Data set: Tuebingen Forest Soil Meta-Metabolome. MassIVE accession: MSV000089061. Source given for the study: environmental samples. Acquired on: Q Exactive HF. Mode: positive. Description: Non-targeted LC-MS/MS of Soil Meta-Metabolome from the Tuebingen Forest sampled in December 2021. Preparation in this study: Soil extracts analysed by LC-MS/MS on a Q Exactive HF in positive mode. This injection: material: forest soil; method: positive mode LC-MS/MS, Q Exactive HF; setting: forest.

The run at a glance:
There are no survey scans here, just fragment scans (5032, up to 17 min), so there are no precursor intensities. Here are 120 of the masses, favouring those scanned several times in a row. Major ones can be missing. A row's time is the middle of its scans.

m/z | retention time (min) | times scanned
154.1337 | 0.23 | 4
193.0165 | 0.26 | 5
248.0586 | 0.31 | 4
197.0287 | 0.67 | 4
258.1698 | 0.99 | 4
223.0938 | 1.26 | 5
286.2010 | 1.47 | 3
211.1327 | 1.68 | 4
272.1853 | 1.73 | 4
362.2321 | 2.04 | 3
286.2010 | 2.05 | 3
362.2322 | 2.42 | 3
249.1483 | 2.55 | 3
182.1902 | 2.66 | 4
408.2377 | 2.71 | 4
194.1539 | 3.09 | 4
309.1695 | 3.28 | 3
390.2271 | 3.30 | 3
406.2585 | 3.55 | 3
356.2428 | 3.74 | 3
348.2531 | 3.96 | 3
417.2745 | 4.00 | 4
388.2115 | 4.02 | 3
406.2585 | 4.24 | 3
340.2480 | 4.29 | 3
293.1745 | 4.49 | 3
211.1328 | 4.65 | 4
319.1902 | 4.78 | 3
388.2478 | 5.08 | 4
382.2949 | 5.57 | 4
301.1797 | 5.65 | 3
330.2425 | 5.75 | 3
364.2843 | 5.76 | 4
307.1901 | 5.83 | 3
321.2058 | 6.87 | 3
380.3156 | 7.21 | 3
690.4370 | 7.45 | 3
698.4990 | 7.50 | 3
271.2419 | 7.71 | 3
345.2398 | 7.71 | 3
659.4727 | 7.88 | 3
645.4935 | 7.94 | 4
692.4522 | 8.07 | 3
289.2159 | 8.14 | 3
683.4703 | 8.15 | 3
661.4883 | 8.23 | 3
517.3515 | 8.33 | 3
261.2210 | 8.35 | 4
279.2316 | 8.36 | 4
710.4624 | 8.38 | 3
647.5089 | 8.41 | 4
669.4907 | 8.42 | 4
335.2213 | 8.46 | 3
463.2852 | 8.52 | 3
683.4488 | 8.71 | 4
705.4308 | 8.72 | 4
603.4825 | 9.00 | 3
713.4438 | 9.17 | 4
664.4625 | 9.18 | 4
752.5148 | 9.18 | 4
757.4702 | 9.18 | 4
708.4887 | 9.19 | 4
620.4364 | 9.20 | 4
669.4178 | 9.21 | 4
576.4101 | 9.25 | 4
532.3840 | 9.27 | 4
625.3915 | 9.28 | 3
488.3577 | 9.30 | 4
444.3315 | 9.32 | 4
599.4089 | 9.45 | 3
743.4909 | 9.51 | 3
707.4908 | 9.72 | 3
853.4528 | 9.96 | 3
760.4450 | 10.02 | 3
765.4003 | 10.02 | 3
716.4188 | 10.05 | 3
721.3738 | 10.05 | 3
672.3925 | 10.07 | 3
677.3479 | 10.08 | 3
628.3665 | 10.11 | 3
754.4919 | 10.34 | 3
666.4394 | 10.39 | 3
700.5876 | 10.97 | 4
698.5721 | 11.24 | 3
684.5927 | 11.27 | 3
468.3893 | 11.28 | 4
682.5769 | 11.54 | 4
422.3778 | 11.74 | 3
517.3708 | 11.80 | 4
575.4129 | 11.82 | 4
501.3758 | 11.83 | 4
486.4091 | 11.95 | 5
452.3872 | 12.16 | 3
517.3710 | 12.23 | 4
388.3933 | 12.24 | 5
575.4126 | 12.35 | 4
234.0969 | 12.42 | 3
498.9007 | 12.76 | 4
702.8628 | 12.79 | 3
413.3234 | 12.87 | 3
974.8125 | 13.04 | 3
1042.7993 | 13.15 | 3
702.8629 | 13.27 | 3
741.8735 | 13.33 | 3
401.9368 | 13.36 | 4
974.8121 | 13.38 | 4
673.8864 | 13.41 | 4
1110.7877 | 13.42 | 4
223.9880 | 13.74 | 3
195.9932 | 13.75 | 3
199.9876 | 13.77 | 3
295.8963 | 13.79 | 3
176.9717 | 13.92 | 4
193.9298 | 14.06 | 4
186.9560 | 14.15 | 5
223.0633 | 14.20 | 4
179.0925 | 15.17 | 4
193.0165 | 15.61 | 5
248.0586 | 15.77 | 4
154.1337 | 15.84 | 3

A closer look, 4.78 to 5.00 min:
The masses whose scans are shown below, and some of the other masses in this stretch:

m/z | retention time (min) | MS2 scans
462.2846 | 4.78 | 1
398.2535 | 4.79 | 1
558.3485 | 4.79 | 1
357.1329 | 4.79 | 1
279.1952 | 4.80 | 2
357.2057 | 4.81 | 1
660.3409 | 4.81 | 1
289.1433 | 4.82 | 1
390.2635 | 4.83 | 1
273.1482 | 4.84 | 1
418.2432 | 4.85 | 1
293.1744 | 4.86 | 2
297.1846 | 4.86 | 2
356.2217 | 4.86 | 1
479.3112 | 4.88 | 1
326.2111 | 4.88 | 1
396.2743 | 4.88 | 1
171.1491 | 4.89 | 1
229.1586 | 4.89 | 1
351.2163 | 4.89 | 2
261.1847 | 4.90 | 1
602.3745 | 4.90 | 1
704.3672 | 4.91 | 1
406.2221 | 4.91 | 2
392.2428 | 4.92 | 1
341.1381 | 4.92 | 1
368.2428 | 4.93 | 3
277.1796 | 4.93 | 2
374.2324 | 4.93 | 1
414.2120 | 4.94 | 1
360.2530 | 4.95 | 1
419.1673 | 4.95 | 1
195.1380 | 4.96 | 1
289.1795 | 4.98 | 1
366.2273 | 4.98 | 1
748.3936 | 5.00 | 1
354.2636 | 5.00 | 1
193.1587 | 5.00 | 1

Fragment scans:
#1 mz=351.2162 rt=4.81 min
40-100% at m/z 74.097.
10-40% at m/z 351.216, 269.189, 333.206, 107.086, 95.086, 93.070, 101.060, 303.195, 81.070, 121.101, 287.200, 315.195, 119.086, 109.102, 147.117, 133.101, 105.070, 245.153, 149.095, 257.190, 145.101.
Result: Ion C20H31O5+, likely [M+H]+ of C20H30O5; structure open.
Peak assignments: 81.070 = C6H9+; 93.070 = C7H9+; 95.086 = C7H11+; 101.060 = C5H9O2+; 105.070 = C8H9+; 107.086 = C8H11+; 109.102 = C8H13+; 119.086 = C9H11+; 257.190 = C18H25O+ (loss of C2H6O4); 287.200 = C19H27O2+ (loss of CH2O2 + H2O); 315.195 = C20H27O3+ (loss of 2 H2O); 333.206 = C20H29O4+ (loss of H2O); 351.216 = C20H31O5+ precursor

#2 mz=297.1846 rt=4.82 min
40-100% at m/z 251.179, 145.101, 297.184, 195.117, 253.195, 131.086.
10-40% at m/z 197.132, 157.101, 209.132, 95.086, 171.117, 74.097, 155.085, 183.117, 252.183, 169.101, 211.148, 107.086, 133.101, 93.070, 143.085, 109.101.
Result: Ion formula C20H25O2+; adduct and structure open.
Peak assignments: 93.070 = C7H9+; 95.086 = C7H11+; 107.086 = C8H11+; 109.101 = C8H13+; 143.085 = C11H11+; 155.085 = C12H11+; 169.101 = C13H13+; 183.117 = C14H15+; 195.117 = C15H15+; 197.132 = C15H17+; 209.132 = C16H17+ (loss of C4H8O2); 211.148 = C16H19+ (loss of C4H6O2); 251.179 = C19H23+ (loss of CH2O2); 253.195 = C19H25+ (loss of CO2); 297.184 = C20H25O2+ precursor

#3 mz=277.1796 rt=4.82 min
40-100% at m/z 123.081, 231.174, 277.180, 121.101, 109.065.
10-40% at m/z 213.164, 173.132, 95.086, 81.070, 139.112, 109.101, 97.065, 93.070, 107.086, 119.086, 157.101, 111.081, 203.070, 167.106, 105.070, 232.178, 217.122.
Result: Ion formula C17H25O3+; adduct and structure open.
Peak assignments: 81.070 = C6H9+; 93.070 = C7H9+; 95.086 = C7H11+; 97.065 = C6H9O+; 105.070 = C8H9+; 107.086 = C8H11+; 109.065 = C7H9O+; 109.101 = C8H13+; 111.081 = C7H11O+; 119.086 = C9H11+; 123.081 = C8H11O+; 139.112 = C9H15O+; 167.106 = C10H15O2+; 213.164 = C16H21+ (loss of CH2O2 + H2O); 217.122 = C14H17O2+ (loss of C3H8O); 231.174 = C16H23O+ (loss of CH2O2); 277.180 = C17H25O3+ precursor
Chance of each structure for C17H24O3 [M+H]+: 13-Keto-8(14)-Podocarpen-18-oic acid, CC1(C(=O)O)CCCC2(C)C3CCC(=O)C=C3CCC12 (0.25); something else (0.75)

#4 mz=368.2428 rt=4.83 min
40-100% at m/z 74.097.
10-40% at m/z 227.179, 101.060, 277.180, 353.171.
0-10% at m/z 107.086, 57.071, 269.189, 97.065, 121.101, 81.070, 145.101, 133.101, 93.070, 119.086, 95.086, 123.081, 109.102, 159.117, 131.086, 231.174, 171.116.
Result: Ion formula C20H34NO5+; adduct and structure open.
Peak assignments: 57.071 = C4H9+; 81.070 = C6H9+; 93.070 = C7H9+; 95.086 = C7H11+; 97.065 = C6H9O+; 101.060 = C5H9O2+; 107.086 = C8H11+; 109.102 = C8H13+; 119.086 = C9H11+; 123.081 = C8H11O+; 227.179 = C17H23+; 231.174 = C16H23O+; 277.180 = C17H25O3+ (loss of C3H9NO2)

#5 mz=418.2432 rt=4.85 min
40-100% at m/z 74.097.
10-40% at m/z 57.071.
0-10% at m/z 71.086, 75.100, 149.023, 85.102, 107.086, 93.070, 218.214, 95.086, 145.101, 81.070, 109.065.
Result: Ion formula C20H36NO8+; adduct and structure open. This ion alone may not settle the call.
Peak assignments: 57.071 = C4H9+; 71.086 = C5H11+; 74.097 = C4H12N+; 149.023 = C8H5O3+

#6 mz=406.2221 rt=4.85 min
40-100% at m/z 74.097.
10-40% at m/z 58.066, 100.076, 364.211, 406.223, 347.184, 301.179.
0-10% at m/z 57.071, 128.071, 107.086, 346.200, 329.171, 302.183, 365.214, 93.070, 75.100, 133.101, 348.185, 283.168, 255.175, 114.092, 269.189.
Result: Ion formula C22H32NO6+; adduct and structure open. This ion alone may not settle the call.
Peak assignments: 57.071 = C4H9+; 58.066 = C3H8N+; 74.097 = C4H12N+; 93.070 = C7H9+; 100.076 = C5H10NO+; 107.086 = C8H11+; 114.092 = C6H12NO+; 128.071 = C6H10NO2+; 255.175 = C18H23O+; 301.179 = C19H25O3+; 406.223 = C22H32NO6+ precursor

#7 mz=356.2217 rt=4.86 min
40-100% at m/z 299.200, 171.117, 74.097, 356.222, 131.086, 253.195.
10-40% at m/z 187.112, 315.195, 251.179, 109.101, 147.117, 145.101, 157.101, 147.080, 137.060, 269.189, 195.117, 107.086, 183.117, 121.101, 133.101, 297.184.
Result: Best ion formula, uncertain: C22H30NO3+.
Peak assignments: 74.097 = C4H12N+; 107.086 = C8H11+; 109.101 = C8H13+; 137.060 = C8H9O2+; 183.117 = C14H15+; 187.112 = C13H15O+; 195.117 = C15H15+; 251.179 = C19H23+; 253.195 = C19H25+; 356.222 = C22H30NO3+ precursor

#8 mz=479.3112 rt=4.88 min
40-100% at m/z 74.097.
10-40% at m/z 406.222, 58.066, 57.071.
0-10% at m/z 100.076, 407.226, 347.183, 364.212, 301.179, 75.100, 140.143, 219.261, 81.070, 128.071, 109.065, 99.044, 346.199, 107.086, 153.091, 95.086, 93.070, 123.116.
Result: Best ion formula, uncertain: C26H43N2O6+. This ion alone may not settle the call.
Peak assignments: 57.071 = C4H9+; 58.066 = C3H8N+; 74.097 = C4H12N+; 100.076 = C5H10NO+; 140.143 = C9H18N+; 364.212 = C20H30NO5+; 406.222 = C22H32NO6+ (loss of C4H11N)

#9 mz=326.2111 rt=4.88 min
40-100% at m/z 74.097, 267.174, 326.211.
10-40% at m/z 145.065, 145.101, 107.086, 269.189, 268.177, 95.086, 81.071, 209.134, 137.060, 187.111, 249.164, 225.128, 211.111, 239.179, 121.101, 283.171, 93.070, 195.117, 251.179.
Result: Best ion formula, uncertain: C21H28NO2+.
Peak assignments: 74.097 = C4H12N+; 81.071 = C6H9+; 93.070 = C7H9+; 95.086 = C7H11+; 107.086 = C8H11+; 137.060 = C8H9O2+; 145.065 = C10H9O+; 187.111 = C13H15O+; 195.117 = C15H15+; 209.134 = C16H17+; 225.128 = C16H17O+; 239.179 = C18H23+ (loss of C3H5NO2); 249.164 = C19H21+ (loss of C2H7NO2); 251.179 = C19H23+ (loss of C2H5NO2); 267.174 = C19H23O+ (loss of C2H5NO); 326.211 = C21H28NO2+ precursor

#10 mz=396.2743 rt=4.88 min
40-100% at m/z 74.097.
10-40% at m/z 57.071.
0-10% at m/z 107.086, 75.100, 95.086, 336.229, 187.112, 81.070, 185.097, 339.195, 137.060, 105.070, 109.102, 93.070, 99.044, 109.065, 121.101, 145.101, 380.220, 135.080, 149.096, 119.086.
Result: Ion formula C22H38NO5+; adduct and structure open.
Peak assignments: 57.071 = C4H9+; 107.086 = C8H11+

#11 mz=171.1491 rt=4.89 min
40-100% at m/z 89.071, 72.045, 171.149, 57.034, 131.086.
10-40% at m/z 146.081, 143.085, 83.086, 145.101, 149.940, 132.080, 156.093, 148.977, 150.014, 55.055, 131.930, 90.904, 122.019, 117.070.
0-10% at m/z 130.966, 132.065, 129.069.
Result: Ion C9H19N2O+, likely [M+H]+ of C9H18N2O; structure open.

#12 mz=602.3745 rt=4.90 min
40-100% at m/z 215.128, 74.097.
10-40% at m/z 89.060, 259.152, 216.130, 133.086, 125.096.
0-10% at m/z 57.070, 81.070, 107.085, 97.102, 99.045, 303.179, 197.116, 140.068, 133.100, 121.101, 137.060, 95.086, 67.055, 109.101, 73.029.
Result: Best ion formula, uncertain: C27H56NO13+.
Peak assignments: 57.070 = C4H9+; 67.055 = C5H7+; 73.029 = C3H5O2+; 81.070 = C6H9+; 89.060 = C4H9O2+; 95.086 = C7H11+; 97.102 = C7H13+; 99.045 = C5H7O2+; 107.085 = C8H11+; 109.101 = C8H13+; 125.096 = C8H13O+; 137.060 = C8H9O2+; 215.128 = C11H19O4+

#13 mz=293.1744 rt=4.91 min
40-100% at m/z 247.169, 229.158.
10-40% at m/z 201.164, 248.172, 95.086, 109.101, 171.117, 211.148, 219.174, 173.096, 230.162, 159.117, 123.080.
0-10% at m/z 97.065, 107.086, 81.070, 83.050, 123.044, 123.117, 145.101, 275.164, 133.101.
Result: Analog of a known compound (CC(C(=O)O)=C1CCC2(C)CCC(O)C(C)C2C1=O); mass difference +26.0157, +C2H2. So [M+H]+ of C17H24O4. The scaffold is a hypothesis.
Peak assignments: 81.070 = C6H9+; 83.050 = C5H7O+; 95.086 = C7H11+; 97.065 = C6H9O+; 107.086 = C8H11+; 109.101 = C8H13+; 123.080 = C8H11O+; 173.096 = C12H13O+; 201.164 = C15H21+ (loss of C2H4O4); 211.148 = C16H19+; 219.174 = C15H23O+ (loss of C2H2O3); 229.158 = C16H21O+ (loss of CH2O2 + H2O); 247.169 = C16H23O2+ (loss of CH2O2); 275.164 = C17H23O3+ (loss of H2O)

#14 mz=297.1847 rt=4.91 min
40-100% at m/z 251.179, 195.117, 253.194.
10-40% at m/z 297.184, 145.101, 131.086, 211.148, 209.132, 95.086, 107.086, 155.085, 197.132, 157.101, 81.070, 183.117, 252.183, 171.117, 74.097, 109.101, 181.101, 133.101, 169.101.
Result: Ion formula C20H25O2+; adduct and structure open.
Peak assignments: 81.070 = C6H9+; 95.086 = C7H11+; 107.086 = C8H11+; 109.101 = C8H13+; 155.085 = C12H11+; 169.101 = C13H13+; 181.101 = C14H13+; 183.117 = C14H15+; 195.117 = C15H15+; 197.132 = C15H17+; 209.132 = C16H17+ (loss of C4H8O2); 211.148 = C16H19+ (loss of C4H6O2); 251.179 = C19H23+ (loss of CH2O2); 297.184 = C20H25O2+ precursor

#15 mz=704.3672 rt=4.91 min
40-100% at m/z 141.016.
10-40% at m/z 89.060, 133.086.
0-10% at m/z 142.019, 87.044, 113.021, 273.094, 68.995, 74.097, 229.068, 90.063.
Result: Fragments with one fitting formula: 89.060 C4H9O2+. Often a marker: 89.060 (polyethylene glycol unit); isomers are possible.

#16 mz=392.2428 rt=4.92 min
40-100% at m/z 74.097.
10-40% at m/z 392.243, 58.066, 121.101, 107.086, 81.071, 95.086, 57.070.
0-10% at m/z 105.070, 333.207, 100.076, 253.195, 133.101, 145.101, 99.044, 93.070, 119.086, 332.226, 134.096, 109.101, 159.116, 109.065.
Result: Ion formula C22H34NO5+; adduct and structure open.
Peak assignments: 57.070 = C4H9+; 58.066 = C3H8N+; 74.097 = C4H12N+; 81.071 = C6H9+; 93.070 = C7H9+; 95.086 = C7H11+; 99.044 = C5H7O2+; 100.076 = C5H10NO+; 105.070 = C8H9+; 107.086 = C8H11+; 109.065 = C7H9O+; 109.101 = C8H13+; 119.086 = C9H11+; 134.096 = C9H12N+; 253.195 = C19H25+; 333.207 = C20H29O4+ (loss of C2H5NO); 392.243 = C22H34NO5+ precursor

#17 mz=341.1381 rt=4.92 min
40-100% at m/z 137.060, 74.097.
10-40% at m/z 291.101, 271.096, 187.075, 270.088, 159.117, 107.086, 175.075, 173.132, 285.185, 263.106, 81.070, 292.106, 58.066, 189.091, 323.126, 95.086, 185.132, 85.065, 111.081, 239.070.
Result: Ion formula C20H21O5+; adduct and structure open.
Peak assignments: 81.070 = C6H9+; 85.065 = C5H9O+; 95.086 = C7H11+; 107.086 = C8H11+; 111.081 = C7H11O+; 137.060 = C8H9O2+; 175.075 = C11H11O2+; 185.132 = C14H17+; 187.075 = C12H11O2+; 189.091 = C12H13O2+; 239.070 = C15H11O3+; 263.106 = C18H15O2+ (loss of C2H6O3); 271.096 = C16H15O4+ (loss of C4H6O); 291.101 = C19H15O3+
Chance of each structure: pinoresinol, COc1cc(C2OCC3C(c4ccc(O)c(OC)c4)OCC23)ccc1O as [M+H-H2O]+ (0.23); COc1cc(C2OCC3C(c4ccc5c(c4)CO5)OCC23)ccc1O as [M+H]+ (0.03); something else (0.74)

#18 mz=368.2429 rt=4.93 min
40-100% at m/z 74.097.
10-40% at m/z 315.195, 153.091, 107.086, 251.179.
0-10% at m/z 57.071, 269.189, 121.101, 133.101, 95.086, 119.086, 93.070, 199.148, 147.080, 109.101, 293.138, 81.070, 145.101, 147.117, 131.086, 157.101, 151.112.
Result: Ion formula C20H34NO5+; adduct and structure open.
Peak assignments: 57.071 = C4H9+; 81.070 = C6H9+; 93.070 = C7H9+; 95.086 = C7H11+; 107.086 = C8H11+; 109.101 = C8H13+; 119.086 = C9H11+; 151.112 = C10H15O+; 153.091 = C9H13O2+; 199.148 = C15H19+; 251.179 = C19H23+; 269.189 = C19H25O+; 315.195 = C20H27O3+ (loss of 2 H2O + NH3)

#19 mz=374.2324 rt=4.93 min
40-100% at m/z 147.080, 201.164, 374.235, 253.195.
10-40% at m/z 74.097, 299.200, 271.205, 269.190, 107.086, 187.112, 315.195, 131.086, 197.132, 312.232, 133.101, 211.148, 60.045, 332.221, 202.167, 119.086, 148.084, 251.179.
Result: Ion C22H32NO4+, likely [M+H]+ of C22H31NO4; structure open.
Peak assignments: 60.045 = C2H6NO+; 74.097 = C4H12N+; 107.086 = C8H11+; 119.086 = C9H11+; 187.112 = C13H15O+; 197.132 = C15H17+; 201.164 = C15H21+; 211.148 = C16H19+; 251.179 = C19H23+; 253.195 = C19H25+; 269.190 = C19H25O+; 312.232 = C21H30NO+ (loss of CH2O3); 315.195 = C20H27O3+ (loss of C2H5NO); 374.235 = C22H32NO4+ precursor

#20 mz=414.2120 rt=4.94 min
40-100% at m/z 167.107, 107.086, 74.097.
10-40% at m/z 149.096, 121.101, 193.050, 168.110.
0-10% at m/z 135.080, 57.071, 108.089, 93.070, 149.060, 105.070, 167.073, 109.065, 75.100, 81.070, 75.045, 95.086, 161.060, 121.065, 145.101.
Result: Best ion formula, uncertain: C20H32NO8+.
Peak assignments: 57.071 = C4H9+; 93.070 = C7H9+; 107.086 = C8H11+; 135.080 = C9H11O+; 149.060 = C9H9O2+; 167.107 = C10H15O2+; 193.050 = C10H9O4+

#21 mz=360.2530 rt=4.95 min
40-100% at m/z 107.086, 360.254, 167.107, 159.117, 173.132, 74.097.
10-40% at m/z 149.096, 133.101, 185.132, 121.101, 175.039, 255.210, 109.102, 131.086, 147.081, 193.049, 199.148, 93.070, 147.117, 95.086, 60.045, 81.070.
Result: Ion C22H34NO3+, likely [M+H]+ of C22H33NO3; structure open.
Peak assignments: 60.045 = C2H6NO+; 74.097 = C4H12N+; 81.070 = C6H9+; 93.070 = C7H9+; 95.086 = C7H11+; 107.086 = C8H11+; 109.102 = C8H13+; 167.107 = C10H15O2+; 175.039 = C10H7O3+; 185.132 = C14H17+; 199.148 = C15H19+; 255.210 = C19H27+; 360.254 = C22H34NO3+ precursor

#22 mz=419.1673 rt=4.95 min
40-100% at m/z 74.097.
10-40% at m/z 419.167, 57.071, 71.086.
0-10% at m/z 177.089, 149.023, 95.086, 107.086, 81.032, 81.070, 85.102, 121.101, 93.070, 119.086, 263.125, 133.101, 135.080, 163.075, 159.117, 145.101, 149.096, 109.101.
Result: Best ion formula, uncertain: C20H28NaO8+. This ion alone may not settle the call. Some main peaks are unassigned, so the spectrum may be mixed.

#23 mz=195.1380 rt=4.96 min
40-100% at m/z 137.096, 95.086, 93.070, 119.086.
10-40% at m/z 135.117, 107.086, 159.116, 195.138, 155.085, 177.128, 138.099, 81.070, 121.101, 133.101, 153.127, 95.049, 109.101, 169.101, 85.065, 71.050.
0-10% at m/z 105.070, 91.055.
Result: Ion formula C12H19O2+; adduct and structure open.
Peak assignments: 71.050 = C4H7O+; 81.070 = C6H9+; 85.065 = C5H9O+; 91.055 = C7H7+; 93.070 = C7H9+; 95.049 = C6H7O+; 95.086 = C7H11+; 105.070 = C8H9+ (loss of C4H10O2); 107.086 = C8H11+ (loss of C4H8O2); 109.101 = C8H13+ (loss of C4H6O2); 119.086 = C9H11+ (loss of C3H8O2); 137.096 = C9H13O+ (loss of C3H6O); 153.127 = C10H17O+ (loss of C2H2O); 177.128 = C12H17O+ (loss of H2O); 195.138 = C12H19O2+ precursor

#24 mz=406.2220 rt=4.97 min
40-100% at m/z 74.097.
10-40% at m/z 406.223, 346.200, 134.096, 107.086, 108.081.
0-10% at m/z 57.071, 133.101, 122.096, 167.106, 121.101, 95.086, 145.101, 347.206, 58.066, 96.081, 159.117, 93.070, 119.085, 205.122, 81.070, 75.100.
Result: Best ion formula, uncertain: C22H32NO6+.
Peak assignments: 57.071 = C4H9+; 58.066 = C3H8N+; 74.097 = C4H12N+; 81.070 = C6H9+; 93.070 = C7H9+; 95.086 = C7H11+; 96.081 = C6H10N+; 107.086 = C8H11+; 108.081 = C7H10N+; 119.085 = C9H11+; 122.096 = C8H12N+; 134.096 = C9H12N+; 167.106 = C10H15O2+; 205.122 = C13H17O2+; 406.223 = C22H32NO6+ precursor

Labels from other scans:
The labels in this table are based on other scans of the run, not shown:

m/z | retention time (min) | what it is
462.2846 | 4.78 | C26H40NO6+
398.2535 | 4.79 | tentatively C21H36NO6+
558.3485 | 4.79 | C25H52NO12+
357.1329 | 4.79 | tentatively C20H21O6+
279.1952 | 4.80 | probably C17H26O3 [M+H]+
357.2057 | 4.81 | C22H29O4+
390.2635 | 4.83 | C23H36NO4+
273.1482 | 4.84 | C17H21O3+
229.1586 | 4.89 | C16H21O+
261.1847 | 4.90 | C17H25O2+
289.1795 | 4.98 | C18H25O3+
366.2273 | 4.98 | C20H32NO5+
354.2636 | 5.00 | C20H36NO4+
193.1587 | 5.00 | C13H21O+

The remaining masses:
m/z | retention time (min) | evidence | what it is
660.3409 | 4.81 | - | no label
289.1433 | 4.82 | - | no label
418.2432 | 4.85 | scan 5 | probably C20H36NO8+
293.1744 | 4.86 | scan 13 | probably C17H24O4 [M+H]+
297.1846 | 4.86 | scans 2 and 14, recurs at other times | C20H25O2+ (perhaps background, or a peak's tail)
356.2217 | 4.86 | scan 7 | tentatively C22H30NO3+
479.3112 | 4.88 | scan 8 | tentatively C26H43N2O6+
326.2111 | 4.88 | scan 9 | tentatively C21H28NO2+
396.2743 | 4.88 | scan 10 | C22H38NO5+
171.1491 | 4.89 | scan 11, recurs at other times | probably C9H18N2O [M+H]+ (perhaps background, or a peak's tail)
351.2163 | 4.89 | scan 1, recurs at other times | probably C20H30O5 [M+H]+ (perhaps background, or a peak's tail)
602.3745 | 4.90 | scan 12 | tentatively C27H56NO13+
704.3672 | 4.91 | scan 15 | no label
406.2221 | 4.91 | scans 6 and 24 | probably C22H32NO6+
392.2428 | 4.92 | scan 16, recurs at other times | C22H34NO5+ (perhaps background, or a peak's tail)
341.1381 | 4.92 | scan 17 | C20H21O5+
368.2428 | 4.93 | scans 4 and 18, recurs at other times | C20H34NO5+ (perhaps background, or a peak's tail)
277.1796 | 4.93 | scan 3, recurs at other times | C17H25O3+ (perhaps background, or a peak's tail)
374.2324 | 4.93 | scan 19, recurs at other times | probably C22H31NO4 [M+H]+ (perhaps background, or a peak's tail)
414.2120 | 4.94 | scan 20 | tentatively C20H32NO8+
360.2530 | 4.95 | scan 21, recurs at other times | probably C22H33NO3 [M+H]+ (perhaps background, or a peak's tail)
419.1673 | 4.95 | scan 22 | tentatively C20H28NaO8+ (the spectrum may be mixed)
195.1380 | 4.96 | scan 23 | C12H19O2+
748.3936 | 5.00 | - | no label